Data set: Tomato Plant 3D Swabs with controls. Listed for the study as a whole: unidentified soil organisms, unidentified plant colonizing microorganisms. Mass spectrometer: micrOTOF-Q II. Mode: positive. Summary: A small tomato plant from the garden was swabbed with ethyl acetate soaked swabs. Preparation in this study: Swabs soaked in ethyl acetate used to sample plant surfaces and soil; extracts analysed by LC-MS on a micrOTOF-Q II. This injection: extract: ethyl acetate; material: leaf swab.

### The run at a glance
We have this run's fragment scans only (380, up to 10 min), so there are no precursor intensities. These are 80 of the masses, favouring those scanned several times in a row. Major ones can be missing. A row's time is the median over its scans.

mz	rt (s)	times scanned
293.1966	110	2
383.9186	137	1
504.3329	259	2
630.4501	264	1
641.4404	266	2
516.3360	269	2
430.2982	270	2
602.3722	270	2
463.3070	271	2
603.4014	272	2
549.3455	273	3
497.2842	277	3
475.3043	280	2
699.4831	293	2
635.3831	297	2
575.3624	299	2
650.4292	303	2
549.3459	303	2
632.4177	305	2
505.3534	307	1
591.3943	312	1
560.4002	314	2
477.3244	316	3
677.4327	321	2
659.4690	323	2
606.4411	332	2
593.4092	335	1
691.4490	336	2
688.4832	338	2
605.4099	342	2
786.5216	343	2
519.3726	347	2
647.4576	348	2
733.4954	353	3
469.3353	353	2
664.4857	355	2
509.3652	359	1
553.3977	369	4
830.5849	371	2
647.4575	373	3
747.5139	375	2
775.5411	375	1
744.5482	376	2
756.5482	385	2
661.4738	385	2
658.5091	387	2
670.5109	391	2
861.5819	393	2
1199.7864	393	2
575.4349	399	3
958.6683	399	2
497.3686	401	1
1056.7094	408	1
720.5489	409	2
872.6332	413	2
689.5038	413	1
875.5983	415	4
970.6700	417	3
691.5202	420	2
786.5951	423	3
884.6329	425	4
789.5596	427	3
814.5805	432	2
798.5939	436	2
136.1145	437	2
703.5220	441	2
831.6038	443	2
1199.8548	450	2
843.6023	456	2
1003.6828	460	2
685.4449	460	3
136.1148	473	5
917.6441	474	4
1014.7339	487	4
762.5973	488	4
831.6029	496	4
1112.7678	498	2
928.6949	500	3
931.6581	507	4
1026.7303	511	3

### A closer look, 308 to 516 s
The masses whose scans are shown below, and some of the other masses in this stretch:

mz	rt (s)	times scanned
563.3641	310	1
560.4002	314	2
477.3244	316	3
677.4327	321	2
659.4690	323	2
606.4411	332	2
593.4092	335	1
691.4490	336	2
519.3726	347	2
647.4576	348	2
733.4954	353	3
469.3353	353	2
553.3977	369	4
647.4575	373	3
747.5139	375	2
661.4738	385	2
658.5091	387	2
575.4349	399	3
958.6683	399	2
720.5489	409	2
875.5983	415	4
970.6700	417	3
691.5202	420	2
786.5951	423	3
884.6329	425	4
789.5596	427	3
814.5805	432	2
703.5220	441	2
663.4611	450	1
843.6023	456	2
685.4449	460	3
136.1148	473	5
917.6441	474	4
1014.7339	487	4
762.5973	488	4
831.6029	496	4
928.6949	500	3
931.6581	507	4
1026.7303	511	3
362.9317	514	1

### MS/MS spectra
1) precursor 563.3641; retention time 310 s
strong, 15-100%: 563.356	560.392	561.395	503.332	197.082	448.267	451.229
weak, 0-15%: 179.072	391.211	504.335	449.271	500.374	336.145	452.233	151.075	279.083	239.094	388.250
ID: C30H52NaO8+; most likely C30H52O8 as [M+Na]+. No structure assigned.

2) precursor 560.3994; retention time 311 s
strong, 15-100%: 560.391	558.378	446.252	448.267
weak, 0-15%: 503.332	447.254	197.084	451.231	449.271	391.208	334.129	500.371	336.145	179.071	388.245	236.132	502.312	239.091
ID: Tentative composition C31H55NNaO6+. A better scan would help confirm this.

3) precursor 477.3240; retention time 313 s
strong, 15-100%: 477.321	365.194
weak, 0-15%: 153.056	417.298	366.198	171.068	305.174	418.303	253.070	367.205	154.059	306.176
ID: C26H46NaO6+; most likely C26H46O6 as [M+Na]+. No structure assigned. A better scan would help confirm this. Confidence 0.73.
Peak formulas, by exact mass:
153.056 C8H9O3+
171.068 C8H11O4+
305.174 C16H26NaO4+
365.194 C18H30NaO6+
417.298 C24H42NaO4+ (loss of C2H4O2)
477.321 C26H46NaO6+ (precursor)

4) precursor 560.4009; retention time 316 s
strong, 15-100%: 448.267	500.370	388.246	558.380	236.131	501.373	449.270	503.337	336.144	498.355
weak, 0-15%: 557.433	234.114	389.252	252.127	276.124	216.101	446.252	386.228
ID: C31H55NNaO6+; most likely C31H55NO6 as [M+Na]+. No structure assigned. Confidence 0.84.
Peak formulas, by exact mass:
236.131 C13H18NO3+
252.127 C13H18NO4+
336.144 C15H23NNaO6+
386.228 C21H33NNaO4+
388.246 C21H35NNaO4+
446.252 C23H37NNaO6+
448.267 C23H39NNaO6+
500.370 C29H51NNaO4+ (loss of C2H4O2)
503.337 C28H48NaO6+ (loss of C3H7N)

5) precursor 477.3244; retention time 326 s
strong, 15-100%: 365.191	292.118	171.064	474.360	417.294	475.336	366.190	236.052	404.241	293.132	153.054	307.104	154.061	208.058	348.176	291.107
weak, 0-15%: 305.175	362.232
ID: Tentative composition C26H46NaO6+. A better scan would help confirm this.

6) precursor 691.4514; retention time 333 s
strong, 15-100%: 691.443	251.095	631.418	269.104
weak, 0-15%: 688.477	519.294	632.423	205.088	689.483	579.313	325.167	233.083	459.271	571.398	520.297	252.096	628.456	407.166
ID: Tentative composition C37H64NaO10+. Confidence 0.58.
Peak formulas, by exact mass:
205.088 C12H13O3+
233.083 C13H13O4+
251.095 C13H15O5+
407.166 C19H28NaO8+
459.271 C25H40NaO6+
519.294 C27H44NaO8+
579.313 C29H48NaO10+
631.418 C35H60NaO8+ (loss of C2H4O2)
691.443 C37H64NaO10+ (precursor)

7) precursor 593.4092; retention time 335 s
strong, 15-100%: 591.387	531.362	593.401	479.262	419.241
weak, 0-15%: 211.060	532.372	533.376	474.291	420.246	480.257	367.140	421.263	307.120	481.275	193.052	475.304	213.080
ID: Tentative composition C32H58NaO8+. A better scan would help confirm this. Confidence 0.72.
Peak formulas, by exact mass:
193.052 C10H9O4+
367.140 C16H24NaO8+
419.241 C22H36NaO6+
421.263 C22H38NaO6+
479.262 C24H40NaO8+
481.275 C24H42NaO8+
531.362 C30H52NaO6+ (loss of C2H6O2)
593.401 C32H58NaO8+ (precursor)
Structure candidates for C32H58O8 [M+Na]+, most likely first:
tris(2-ethylhexyl) 2-acetyloxypropane-1,2,3-tricarboxylate, CCCCC(CC)COC(=O)CC(CC(=O)OCC(CC)CCCC)(OC(C)=O)C(=O)OCC(CC)CCCC 0.30
other 0.70

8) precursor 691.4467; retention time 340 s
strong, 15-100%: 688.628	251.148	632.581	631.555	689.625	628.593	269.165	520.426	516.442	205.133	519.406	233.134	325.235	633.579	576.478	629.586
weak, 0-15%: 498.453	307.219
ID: Tentative composition C37H64NaO10+. A better scan would help confirm this. Much of the strong signal is not assigned to this ion.

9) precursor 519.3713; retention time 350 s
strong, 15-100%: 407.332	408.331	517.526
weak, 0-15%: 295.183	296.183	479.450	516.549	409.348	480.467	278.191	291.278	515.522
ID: Tentative composition C29H52NaO6+. A better scan would help confirm this. Confidence 0.62.
Peak formulas, by exact mass:
409.348 C27H46NaO+

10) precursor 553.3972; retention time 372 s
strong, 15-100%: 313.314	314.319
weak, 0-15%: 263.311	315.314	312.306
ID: Tentative composition C30H58NaO5S+. A better scan would help confirm this. Confidence 0.64.
Peak formulas, by exact mass:
313.314 C20H41O2+
Structure candidates for C30H58O5S [M+Na]+, most likely first:
Didodecyl 3,3'-sulphinylbispropionate, CCCCCCCCCCCCOC(=O)CC[S+]([O-])CCC(=O)OCCCCCCCCCCCC 0.20
other 0.80

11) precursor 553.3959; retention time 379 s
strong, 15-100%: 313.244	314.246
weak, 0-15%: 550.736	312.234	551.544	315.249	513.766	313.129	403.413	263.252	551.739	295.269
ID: Tentative composition C30H58NaO5S+. A better scan would help confirm this. Much of the strong signal is not assigned to this ion.

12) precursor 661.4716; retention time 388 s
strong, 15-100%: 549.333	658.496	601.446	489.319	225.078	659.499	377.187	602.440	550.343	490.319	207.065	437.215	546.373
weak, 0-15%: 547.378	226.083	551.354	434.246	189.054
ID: Tentative composition C37H66NaO8+. A better scan would help confirm this.

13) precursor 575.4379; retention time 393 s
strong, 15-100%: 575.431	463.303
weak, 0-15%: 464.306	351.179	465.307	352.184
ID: C33H60NaO6+; most likely C33H60O6 as [M+Na]+. No structure assigned. Confidence 0.78.
Peak formulas, by exact mass:
351.179 C17H28NaO6+
463.303 C25H44NaO6+
575.431 C33H60NaO6+ (precursor)
Structure candidates for C33H60O6 [M+Na]+, most likely first:
tris(2-ethylhexyl) cyclohexane-1,2,4-tricarboxylate, CCCCC(CC)COC(=O)C1CCC(C(=O)OCC(CC)CCCC)C(C(=O)OCC(CC)CCCC)C1 0.30
tris(2-ethylhexyl) cyclohexane-1,3,5-tricarboxylate, CCCCC(CC)COC(=O)C1CC(C(=O)OCC(CC)CCCC)CC(C(=O)OCC(CC)CCCC)C1 0.10
tris(2-ethylhexyl) cyclohexane-1,2,3-tricarboxylate, CCCCC(CC)COC(=O)C1CCCC(C(=O)OCC(CC)CCCC)C1C(=O)OCC(CC)CCCC 0.04
tris(6-methylheptyl) cyclohexane-1,2,4-tricarboxylate, CC(C)CCCCCOC(=O)C1CCC(C(=O)OCCCCCC(C)C)C(C(=O)OCCCCCC(C)C)C1 0.03
other 0.53

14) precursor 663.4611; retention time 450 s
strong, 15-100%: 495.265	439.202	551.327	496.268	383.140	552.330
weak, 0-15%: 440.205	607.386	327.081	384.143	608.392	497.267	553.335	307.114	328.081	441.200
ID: [M+H]+ of C42H63O4P, probably Tris(2,4-di-tert-butylphenyl)phosphate, CC(C)(C)c1ccc(OP(=O)(Oc2ccc(C(C)(C)C)cc2C(C)(C)C)Oc2ccc(C(C)(C)C)cc2C(C)(C)C)c(C(C)(C)C)c1. Confidence 0.84. Likely class: Organic phosphoric acids and derivatives.
Peak formulas, by exact mass:
383.140 C22H24O4P+
439.202 C26H32O4P+
495.265 C30H40O4P+
551.327 C34H48O4P+
Structure candidates for C42H63O4P [M+H]+, most likely first:
Tris(2,4-di-tert-butylphenyl)phosphate, CC(C)(C)c1ccc(OP(=O)(Oc2ccc(C(C)(C)C)cc2C(C)(C)C)Oc2ccc(C(C)(C)C)cc2C(C)(C)C)c(C(C)(C)C)c1 0.84
other 0.16

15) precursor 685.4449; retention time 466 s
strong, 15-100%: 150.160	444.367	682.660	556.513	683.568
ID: Tentative composition C42H63NaO4P+. This ion alone may not settle the call.

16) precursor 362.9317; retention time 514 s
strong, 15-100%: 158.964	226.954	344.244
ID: Reads as inorganic or metal-containing ion. A better scan would help confirm this. Confidence 0.76.

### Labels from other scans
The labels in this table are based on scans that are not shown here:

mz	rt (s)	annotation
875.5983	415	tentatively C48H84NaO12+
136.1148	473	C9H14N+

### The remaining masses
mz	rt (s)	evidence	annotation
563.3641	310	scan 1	probably C30H52O8 [M+Na]+
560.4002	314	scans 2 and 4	probably C31H55NO6 [M+Na]+
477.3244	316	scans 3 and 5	probably C26H46O6 [M+Na]+
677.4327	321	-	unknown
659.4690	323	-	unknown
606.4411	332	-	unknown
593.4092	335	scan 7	tentatively C32H58NaO8+
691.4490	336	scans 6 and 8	tentatively C37H64NaO10+
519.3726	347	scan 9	tentatively C29H52NaO6+
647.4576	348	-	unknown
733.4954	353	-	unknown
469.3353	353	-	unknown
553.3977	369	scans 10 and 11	tentatively C30H58NaO5S+
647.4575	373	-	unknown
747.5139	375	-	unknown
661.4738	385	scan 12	tentatively C37H66NaO8+
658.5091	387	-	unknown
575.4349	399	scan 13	probably C33H60O6 [M+Na]+
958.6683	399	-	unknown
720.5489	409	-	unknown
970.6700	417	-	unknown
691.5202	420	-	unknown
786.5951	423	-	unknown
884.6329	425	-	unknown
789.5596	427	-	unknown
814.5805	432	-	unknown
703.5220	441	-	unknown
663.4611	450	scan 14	likely Tris(2,4-di-tert-butylphenyl)phosphate, C42H63O4P [M+H]+, usually a lab contaminant
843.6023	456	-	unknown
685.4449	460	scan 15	tentatively C42H63NaO4P+
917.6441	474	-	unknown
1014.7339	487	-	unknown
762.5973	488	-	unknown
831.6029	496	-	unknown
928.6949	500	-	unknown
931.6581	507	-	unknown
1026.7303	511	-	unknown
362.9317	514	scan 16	probably an inorganic or metal-containing ion